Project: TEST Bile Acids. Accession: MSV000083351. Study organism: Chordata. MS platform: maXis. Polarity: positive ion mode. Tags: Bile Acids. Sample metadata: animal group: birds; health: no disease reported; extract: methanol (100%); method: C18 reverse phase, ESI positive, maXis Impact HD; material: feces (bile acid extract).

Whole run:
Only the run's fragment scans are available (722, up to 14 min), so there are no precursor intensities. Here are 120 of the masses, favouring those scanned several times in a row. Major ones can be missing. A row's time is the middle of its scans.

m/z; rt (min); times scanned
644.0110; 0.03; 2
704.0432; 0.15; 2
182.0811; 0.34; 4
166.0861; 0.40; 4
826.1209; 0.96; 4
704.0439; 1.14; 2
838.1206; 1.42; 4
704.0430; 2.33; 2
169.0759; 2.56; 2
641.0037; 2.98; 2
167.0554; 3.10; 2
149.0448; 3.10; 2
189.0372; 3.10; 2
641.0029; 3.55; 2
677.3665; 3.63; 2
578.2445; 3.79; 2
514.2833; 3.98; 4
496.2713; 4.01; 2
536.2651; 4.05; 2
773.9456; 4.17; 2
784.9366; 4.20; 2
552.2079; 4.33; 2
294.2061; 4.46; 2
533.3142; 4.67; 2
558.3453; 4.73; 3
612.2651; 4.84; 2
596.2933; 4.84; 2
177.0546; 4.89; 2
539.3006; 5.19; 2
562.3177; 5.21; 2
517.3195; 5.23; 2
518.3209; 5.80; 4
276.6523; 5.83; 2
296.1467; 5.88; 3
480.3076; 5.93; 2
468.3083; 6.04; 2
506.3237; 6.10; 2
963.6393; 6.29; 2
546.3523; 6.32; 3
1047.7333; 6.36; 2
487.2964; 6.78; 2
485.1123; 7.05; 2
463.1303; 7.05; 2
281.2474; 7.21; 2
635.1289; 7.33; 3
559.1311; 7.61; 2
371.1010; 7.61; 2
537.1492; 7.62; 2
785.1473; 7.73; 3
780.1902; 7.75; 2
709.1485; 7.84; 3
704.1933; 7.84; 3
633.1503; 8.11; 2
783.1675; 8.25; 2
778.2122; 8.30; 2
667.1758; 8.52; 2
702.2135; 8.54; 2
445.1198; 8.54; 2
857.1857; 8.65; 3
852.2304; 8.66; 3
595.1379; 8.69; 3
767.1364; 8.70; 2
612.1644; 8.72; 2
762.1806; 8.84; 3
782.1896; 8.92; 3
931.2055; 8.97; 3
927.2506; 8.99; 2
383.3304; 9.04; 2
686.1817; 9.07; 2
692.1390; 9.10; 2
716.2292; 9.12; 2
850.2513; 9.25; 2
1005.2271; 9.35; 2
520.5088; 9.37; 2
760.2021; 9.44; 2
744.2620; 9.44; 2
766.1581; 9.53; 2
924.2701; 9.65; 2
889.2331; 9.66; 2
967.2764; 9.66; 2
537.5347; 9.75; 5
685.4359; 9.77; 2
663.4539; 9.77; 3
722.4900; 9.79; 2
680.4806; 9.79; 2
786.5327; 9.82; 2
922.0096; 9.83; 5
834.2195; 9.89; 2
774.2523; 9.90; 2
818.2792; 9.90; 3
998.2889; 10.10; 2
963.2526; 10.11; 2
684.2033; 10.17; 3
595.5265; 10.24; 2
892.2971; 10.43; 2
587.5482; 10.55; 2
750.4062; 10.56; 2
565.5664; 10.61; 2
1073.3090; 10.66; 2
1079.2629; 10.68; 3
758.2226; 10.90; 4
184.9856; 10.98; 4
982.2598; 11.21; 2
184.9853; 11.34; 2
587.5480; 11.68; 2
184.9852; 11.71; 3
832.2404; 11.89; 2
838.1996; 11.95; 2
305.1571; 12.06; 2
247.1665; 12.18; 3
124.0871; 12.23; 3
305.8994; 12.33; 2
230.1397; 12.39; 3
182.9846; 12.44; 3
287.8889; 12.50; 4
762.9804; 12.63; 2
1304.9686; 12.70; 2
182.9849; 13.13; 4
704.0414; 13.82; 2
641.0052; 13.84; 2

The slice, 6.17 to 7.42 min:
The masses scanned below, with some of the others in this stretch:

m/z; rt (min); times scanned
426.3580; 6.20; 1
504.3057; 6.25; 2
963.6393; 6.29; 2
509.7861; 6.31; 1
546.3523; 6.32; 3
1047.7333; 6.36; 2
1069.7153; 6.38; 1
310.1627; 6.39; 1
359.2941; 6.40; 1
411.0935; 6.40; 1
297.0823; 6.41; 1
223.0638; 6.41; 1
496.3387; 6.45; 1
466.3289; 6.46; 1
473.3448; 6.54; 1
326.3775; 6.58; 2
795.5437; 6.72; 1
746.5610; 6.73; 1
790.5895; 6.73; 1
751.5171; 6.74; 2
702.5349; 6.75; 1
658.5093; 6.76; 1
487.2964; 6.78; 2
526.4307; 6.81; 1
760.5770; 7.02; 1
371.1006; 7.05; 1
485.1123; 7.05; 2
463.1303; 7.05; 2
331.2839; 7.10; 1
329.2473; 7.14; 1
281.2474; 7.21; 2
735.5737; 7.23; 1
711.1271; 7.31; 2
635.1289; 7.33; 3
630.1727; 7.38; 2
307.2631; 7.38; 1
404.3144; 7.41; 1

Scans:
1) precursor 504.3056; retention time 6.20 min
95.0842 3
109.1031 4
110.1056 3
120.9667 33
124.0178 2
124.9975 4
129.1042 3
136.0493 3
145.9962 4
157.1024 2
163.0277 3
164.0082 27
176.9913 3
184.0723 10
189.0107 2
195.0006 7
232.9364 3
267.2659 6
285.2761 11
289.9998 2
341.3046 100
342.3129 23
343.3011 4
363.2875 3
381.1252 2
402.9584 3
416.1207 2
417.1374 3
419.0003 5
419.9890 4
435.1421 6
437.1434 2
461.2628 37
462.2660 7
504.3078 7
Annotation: Probably LPE 18:0, C23H48NO7P, as [M+Na]+. Estimated probability 0.74.
Fragment ions:
m/z 164.0082 C2H8NNaO4P+
m/z 341.3046 C21H41O3+ loss of C2H7NNaO4P
m/z 461.2628 C21H43NaO7P+ loss of C2H5N
m/z 504.3078 C23H48NNaO7P+ precursor

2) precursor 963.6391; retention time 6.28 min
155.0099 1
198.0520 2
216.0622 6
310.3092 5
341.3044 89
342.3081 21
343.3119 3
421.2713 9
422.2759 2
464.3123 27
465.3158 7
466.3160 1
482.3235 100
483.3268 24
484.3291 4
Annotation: Appears at about the same time as scan 1, and the two masses fit one molecule, C23H48NO7P, as [M+Na]+ there and [2M+H]+ here. So this ion is probably C46H97N2O14P2+.
Fragment ions:
m/z 216.0622 C5H15NO6P+
m/z 310.3092 C20H40NO+
m/z 341.3044 C21H41O3+
m/z 421.2713 C21H42O6P+
m/z 464.3123 C23H47NO6P+
m/z 482.3235 C23H49NO7P+

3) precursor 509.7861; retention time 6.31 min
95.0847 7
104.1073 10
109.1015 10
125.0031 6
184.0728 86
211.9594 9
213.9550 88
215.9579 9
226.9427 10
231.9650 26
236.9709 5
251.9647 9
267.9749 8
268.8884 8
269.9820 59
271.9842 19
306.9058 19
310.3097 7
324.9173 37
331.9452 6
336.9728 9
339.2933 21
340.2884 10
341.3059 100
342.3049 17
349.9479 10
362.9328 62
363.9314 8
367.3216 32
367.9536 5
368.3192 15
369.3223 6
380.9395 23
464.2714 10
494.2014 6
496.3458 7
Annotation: Low-mass fragments fit 109.1015 C8H13+, 104.1073 C5H14NO+.

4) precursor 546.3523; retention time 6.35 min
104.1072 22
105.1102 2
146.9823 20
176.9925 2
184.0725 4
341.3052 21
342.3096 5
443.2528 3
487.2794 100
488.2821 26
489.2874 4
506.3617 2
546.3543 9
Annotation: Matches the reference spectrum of LPC 18:0: C26H54NO7P, ion [M+Na]+.
Fragment ions:
m/z 104.1072 C5H14NO+
m/z 146.9823 C2H5NaO4P+
m/z 176.9925 C3H7NaO5P+
m/z 341.3052 C21H41O3+
m/z 443.2528 C21H41NaO6P+ loss of C5H13NO
m/z 487.2794 C23H45NaO7P+ loss of C3H9N
m/z 546.3543 C26H54NNaO7P+ precursor

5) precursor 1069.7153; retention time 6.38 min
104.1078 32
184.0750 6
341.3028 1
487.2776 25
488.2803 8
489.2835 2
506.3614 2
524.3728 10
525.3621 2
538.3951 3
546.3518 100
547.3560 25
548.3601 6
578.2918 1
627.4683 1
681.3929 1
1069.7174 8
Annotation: Appears at about the same time as scan 4, and the two masses fit one molecule, C26H54NO7P, as [M+Na]+ there and [2M+Na]+ here. The ion is then C52H108N2NaO14P2+.

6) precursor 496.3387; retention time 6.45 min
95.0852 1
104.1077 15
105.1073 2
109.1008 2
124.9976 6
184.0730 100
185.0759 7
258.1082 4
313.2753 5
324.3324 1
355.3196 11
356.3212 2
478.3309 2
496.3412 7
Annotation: Composition C24H51NO7P+; not identified further. Estimated probability 0.99.
Fragment ions:
m/z 104.1077 C5H14NO+
m/z 184.0730 C5H15NO4P+
m/z 355.3196 C22H43O3+ loss of C2H8NO4P
m/z 496.3412 C24H51NO7P+ precursor

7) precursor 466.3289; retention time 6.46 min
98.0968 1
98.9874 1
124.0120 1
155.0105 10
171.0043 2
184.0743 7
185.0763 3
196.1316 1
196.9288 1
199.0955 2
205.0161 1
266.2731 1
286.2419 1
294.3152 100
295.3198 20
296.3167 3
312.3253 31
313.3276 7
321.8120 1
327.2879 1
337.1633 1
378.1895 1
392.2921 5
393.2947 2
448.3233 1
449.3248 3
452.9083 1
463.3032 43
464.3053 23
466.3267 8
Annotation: Likely formula C23H48NO6P ([M+H]+, ion C23H49NO6P+). Estimated probability 0.94.
Chance of each structure for C23H48NO6P [M+H]+:
0.09 CCCCCCCCC=CCCCCCCCCNCCOP(=O)(O)OCC(O)CO (in silico)
0.91 not listed
Fragment ions:
m/z 155.0105 C3H8O5P+
m/z 294.3152 C20H40N+ loss of C3H9O6P
m/z 312.3253 C20H42NO+ loss of C3H7O5P
m/z 392.2921 C20H43NO4P+ loss of C3H6O2
m/z 466.3267 C23H49NO6P+ precursor

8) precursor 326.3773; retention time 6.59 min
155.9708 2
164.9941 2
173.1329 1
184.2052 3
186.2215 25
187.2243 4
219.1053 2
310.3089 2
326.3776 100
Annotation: Didecyl-dimethylammonium, CCCCCCCCCC[N+](C)(C)CCCCCCCCCC or a close isomer (C22H48N, [M]+). Estimated probability 0.94.
Fragment ions:
m/z 184.2052 C12H26N+ loss of C10H22
m/z 186.2215 C12H28N+ loss of C10H20
m/z 326.3776 C22H48N+ precursor

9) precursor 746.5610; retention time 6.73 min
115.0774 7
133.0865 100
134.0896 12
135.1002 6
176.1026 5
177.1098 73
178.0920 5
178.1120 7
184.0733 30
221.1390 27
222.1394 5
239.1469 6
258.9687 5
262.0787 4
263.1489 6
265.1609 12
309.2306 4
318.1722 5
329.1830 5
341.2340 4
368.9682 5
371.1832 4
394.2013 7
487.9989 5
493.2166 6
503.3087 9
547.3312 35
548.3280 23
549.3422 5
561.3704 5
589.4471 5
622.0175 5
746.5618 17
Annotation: Tentative composition C37H80NO13+. Estimated probability 0.75.
Fragment ions:
m/z 133.0865 C6H13O3+
m/z 221.1390 C10H21O5+
m/z 263.1489 C12H23O6+
m/z 547.3312 C24H51O13+ loss of C13H29N
m/z 548.3280 C23H50NO13+ loss of C14H30
m/z 746.5618 C37H80NO13+ precursor

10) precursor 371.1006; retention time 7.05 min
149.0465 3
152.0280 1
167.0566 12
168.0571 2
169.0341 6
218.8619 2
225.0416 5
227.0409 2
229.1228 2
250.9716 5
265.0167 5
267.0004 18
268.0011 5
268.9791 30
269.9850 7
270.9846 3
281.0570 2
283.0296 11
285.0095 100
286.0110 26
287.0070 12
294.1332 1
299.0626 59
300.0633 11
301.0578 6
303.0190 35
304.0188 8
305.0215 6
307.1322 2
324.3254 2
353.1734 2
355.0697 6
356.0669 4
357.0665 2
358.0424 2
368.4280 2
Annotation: Reads as siloxane background ion. Estimated probability 0.95.

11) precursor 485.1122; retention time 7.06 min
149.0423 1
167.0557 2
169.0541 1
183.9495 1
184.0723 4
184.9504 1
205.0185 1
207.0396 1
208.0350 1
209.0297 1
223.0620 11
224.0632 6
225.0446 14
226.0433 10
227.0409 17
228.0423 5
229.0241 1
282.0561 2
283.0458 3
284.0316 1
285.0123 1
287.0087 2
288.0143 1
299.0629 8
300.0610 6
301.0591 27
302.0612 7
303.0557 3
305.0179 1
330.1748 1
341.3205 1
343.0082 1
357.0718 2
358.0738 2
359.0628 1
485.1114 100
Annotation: Reads as siloxane background ion. Estimated probability 0.89.

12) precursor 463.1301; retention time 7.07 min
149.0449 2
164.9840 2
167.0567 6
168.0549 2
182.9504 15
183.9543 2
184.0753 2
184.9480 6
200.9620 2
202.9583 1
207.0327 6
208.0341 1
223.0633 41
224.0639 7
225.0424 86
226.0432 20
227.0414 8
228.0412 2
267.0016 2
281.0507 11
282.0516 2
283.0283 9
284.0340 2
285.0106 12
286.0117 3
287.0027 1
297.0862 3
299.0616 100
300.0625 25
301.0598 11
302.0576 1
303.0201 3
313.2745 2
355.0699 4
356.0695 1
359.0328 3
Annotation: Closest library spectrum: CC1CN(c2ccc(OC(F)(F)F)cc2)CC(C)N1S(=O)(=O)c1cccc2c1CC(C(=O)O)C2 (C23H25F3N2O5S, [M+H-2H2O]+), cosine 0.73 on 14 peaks; too weak to name it.

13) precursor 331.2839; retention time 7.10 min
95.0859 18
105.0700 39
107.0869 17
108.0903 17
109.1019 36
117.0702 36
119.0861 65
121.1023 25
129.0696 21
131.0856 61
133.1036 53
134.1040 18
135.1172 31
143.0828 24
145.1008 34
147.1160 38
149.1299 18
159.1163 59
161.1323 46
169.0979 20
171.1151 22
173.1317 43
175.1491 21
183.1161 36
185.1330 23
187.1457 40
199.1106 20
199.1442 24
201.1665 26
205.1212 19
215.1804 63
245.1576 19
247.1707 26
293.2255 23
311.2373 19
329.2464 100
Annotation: Low-mass fragments fit 131.0856 C10H11+, 129.0696 C10H9+, 117.0702 C9H9+, 105.0700 C8H9+, 95.0859 C7H11+.

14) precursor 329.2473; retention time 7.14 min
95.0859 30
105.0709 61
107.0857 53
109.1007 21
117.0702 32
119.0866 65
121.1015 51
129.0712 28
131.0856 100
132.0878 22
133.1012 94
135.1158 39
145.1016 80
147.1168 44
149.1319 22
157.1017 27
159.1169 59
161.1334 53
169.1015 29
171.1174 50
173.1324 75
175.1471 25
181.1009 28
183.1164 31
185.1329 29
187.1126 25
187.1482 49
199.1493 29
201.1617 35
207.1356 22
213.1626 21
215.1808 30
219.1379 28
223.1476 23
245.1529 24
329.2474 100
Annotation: Composition C22H33O2+; not identified further. Estimated probability 1.00.
Fragment ions:
m/z 95.0859 C7H11+
m/z 107.0857 C8H11+
m/z 109.1007 C8H13+
m/z 117.0702 C9H9+
m/z 121.1015 C9H13+
m/z 131.0856 C10H11+ loss of C12H22O2
m/z 133.1012 C10H13+ loss of C12H20O2
m/z 135.1158 C10H15+ loss of C12H18O2
m/z 145.1016 C11H13+ loss of C11H20O2
m/z 147.1168 C11H15+ loss of C11H18O2
m/z 149.1319 C11H17+ loss of C11H16O2
m/z 157.1017 C12H13+ loss of C10H20O2
m/z 159.1169 C12H15+ loss of C10H18O2
m/z 169.1015 C13H13+ loss of C9H20O2
m/z 171.1174 C13H15+ loss of C9H18O2
m/z 173.1324 C13H17+ loss of C9H16O2
m/z 175.1471 C13H19+ loss of C9H14O2
m/z 183.1164 C14H15+ loss of C8H18O2
m/z 185.1329 C14H17+ loss of C8H16O2
m/z 187.1126 C13H15O+ loss of C9H18O
m/z 187.1482 C14H19+ loss of C8H14O2
m/z 219.1379 C14H19O2+ loss of C8H14
m/z 245.1529 C16H21O2+ loss of C6H12
m/z 329.2474 C22H33O2+ precursor

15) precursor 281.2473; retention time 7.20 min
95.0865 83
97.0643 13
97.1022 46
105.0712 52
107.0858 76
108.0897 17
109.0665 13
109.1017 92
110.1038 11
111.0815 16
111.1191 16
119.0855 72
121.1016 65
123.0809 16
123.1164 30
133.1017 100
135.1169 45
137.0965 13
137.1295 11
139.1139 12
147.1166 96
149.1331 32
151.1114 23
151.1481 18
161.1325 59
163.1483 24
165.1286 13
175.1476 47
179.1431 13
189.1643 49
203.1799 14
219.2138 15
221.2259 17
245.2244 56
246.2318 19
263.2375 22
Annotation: Composition C18H33O2+; not identified further. Estimated probability 1.00.
Fragment ions:
m/z 97.0643 C6H9O+ loss of C12H24O
m/z 107.0858 C8H11+ loss of C10H22O2
m/z 109.1017 C8H13+ loss of C10H20O2
m/z 119.0855 C9H11+
m/z 121.1016 C9H13+ loss of C9H20O2
m/z 123.0809 C8H11O+ loss of C10H22O
m/z 123.1164 C9H15+ loss of C9H18O2
m/z 133.1017 C10H13+
m/z 135.1169 C10H15+ loss of C8H18O2
m/z 137.0965 C9H13O+ loss of C9H20O
m/z 147.1166 C11H15+
m/z 149.1331 C11H17+ loss of C7H16O2
m/z 151.1114 C10H15O+ loss of C8H18O
m/z 151.1481 C11H19+ loss of C7H14O2
m/z 163.1483 C12H19+ loss of C6H14O2
m/z 179.1431 C12H19O+ loss of C6H14O
m/z 203.1799 C15H23+
m/z 221.2259 C16H29+ loss of C2H4O2
m/z 263.2375 C18H31O+ loss of H2O

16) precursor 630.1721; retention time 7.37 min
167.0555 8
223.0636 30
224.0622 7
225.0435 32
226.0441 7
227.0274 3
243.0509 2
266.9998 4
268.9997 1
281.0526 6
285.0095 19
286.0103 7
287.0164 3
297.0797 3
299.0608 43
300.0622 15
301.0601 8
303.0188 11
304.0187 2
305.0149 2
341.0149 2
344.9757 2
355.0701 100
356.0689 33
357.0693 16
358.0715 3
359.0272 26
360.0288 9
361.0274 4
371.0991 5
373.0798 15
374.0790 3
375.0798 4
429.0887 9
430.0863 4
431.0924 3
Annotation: Reads as siloxane background ion. Estimated probability 0.95.

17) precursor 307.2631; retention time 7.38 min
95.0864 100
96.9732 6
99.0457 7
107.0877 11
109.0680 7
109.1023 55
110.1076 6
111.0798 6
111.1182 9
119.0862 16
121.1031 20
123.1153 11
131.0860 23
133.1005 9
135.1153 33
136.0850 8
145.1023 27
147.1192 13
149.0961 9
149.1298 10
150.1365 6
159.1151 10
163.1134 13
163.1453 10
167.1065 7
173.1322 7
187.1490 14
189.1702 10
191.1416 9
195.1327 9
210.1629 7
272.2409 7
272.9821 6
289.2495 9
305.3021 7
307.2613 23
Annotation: Composition C20H35O2+; not identified further.

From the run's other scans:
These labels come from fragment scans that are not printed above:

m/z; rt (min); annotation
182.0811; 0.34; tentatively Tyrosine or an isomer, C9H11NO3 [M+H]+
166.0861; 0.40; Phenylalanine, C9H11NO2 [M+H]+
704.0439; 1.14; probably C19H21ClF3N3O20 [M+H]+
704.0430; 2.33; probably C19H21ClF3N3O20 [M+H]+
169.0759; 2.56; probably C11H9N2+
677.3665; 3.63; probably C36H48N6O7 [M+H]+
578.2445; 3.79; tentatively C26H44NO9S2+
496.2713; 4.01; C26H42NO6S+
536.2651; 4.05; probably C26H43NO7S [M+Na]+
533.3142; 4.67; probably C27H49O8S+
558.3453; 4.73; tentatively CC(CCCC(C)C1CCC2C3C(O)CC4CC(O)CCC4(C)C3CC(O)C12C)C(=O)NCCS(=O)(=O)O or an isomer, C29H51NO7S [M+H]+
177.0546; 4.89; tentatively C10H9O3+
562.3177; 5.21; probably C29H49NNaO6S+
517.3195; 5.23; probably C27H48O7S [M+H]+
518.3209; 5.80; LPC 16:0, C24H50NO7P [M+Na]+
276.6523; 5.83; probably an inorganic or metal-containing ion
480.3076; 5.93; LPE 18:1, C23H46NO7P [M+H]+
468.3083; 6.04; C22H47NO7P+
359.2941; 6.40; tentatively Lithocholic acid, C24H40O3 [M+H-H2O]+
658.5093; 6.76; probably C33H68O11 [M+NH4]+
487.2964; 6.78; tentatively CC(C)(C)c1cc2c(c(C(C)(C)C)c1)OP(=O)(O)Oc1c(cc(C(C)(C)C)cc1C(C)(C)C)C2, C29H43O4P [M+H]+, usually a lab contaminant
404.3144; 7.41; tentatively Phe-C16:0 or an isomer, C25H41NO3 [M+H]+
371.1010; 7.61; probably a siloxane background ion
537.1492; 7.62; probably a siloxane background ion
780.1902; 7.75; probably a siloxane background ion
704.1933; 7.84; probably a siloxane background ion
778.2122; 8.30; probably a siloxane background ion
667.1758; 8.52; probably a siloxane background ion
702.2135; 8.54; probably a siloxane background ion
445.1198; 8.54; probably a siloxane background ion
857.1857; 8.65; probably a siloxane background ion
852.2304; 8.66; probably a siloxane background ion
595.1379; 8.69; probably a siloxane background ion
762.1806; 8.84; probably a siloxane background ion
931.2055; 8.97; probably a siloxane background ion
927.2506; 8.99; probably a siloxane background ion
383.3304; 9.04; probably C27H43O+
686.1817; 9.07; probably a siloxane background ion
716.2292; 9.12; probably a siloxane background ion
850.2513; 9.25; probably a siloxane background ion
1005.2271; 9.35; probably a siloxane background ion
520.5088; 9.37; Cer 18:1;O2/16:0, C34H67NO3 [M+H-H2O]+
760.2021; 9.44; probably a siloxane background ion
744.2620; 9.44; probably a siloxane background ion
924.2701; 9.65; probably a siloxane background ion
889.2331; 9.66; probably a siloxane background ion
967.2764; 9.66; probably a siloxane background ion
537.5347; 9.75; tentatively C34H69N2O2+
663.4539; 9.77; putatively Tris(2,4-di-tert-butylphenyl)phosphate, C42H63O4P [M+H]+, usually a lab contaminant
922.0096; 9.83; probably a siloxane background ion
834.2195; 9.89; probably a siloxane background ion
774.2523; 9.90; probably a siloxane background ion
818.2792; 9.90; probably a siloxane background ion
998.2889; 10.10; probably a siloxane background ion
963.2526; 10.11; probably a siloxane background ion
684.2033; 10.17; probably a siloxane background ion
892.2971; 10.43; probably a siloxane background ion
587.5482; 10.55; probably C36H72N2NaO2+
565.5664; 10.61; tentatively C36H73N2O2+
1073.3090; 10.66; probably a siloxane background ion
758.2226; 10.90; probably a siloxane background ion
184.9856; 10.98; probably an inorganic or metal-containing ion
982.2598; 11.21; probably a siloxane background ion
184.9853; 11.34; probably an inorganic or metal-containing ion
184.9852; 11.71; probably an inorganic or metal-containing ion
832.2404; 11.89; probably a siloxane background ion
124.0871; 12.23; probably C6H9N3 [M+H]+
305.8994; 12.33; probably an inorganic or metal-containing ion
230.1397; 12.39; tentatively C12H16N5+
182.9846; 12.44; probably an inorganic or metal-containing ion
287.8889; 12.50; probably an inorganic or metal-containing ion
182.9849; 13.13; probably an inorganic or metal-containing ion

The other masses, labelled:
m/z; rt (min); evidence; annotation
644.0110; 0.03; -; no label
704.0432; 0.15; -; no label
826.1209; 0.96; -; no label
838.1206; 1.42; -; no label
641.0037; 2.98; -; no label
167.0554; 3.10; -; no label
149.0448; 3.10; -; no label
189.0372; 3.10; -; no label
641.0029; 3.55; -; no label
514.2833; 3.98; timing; probably [M+H]+ of the molecule that gives 536.2651 (C26H43NO7S)
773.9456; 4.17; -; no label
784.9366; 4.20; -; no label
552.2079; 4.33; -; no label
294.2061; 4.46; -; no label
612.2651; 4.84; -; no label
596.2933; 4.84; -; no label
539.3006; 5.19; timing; probably [M+Na]+ of the molecule that gives 517.3195 (C27H48O7S)
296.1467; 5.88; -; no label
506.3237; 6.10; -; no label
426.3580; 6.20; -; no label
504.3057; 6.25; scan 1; likely LPE 18:0, C23H48NO7P [M+Na]+
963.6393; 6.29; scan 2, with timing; probably [2M+H]+ of the molecule that gives 504.3057 (likely LPE 18:0)
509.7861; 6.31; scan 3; no label
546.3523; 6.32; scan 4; putatively LPC 18:0, C26H54NO7P [M+Na]+
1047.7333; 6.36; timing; probably [2M+H]+ of the molecule that gives 546.3523 (putatively LPC 18:0)
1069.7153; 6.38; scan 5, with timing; probably [2M+Na]+ of the molecule that gives 546.3523 (putatively LPC 18:0)
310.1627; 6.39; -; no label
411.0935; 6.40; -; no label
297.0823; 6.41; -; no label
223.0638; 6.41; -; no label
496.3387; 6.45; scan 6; C24H51NO7P+
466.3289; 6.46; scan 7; probably C23H48NO6P [M+H]+
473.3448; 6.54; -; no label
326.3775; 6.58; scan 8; Didecyl-dimethylammonium or an isomer, C22H48N [M]+, usually a lab contaminant
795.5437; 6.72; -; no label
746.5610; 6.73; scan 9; tentatively C37H80NO13+
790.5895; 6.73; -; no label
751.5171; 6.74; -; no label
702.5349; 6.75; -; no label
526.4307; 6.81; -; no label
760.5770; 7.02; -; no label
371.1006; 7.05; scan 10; probably a siloxane background ion
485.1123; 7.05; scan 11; probably a siloxane background ion
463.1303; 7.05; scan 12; no label
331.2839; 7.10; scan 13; no label
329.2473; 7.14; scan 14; C22H33O2+
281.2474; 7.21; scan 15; C18H33O2+
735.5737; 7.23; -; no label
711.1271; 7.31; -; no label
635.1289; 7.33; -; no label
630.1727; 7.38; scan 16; probably a siloxane background ion
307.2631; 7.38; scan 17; probably C20H35O2+
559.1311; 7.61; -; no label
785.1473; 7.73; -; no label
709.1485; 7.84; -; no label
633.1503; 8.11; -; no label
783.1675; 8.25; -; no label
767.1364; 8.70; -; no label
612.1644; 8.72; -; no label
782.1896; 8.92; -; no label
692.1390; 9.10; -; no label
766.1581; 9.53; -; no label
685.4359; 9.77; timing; probably [M+Na]+ of the molecule that gives 663.4539 (putatively Tris(2,4-di-tert-butylphenyl)phosphate), usually a lab contaminant
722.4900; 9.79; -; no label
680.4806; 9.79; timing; probably [M+NH4]+ of the molecule that gives 663.4539 (putatively Tris(2,4-di-tert-butylphenyl)phosphate), usually a lab contaminant
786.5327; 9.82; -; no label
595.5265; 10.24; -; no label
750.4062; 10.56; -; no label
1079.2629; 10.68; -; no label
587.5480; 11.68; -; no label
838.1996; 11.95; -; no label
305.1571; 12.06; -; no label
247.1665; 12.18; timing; probably [2M+H]+ of the molecule that gives 124.0871 (C6H9N3)
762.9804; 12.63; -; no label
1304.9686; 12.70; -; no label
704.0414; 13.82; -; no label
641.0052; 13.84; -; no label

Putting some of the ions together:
- At 4.05 min, 2 masses probably come from one molecule, C26H43NO7S: 536.2651 [M+Na]+ and 514.2833 [M+H]+.
- At 5.23 min, 2 masses probably come from one molecule, C27H48O7S: 517.3195 [M+H]+ and 539.3006 [M+Na]+.
- At 6.25 min, 2 masses probably come from one molecule, likely LPE 18:0 (C23H48NO7P): 504.3057 [M+Na]+ and 963.6393 [2M+H]+.
- At 6.32 min, 3 masses probably come from one molecule, putatively LPC 18:0 (C26H54NO7P): 546.3523 [M+Na]+, 1047.7333 [2M+H]+ and 1069.7153 [2M+Na]+.
- At 9.77 min, 3 masses probably come from one molecule, putatively Tris(2,4-di-tert-butylphenyl)phosphate (C42H63O4P), usually a lab contaminant: 663.4539 [M+H]+, 685.4359 [M+Na]+ and 680.4806 [M+NH4]+.
- At 12.23 min, 2 masses probably come from one molecule, C6H9N3: 124.0871 [M+H]+ and 247.1665 [2M+H]+.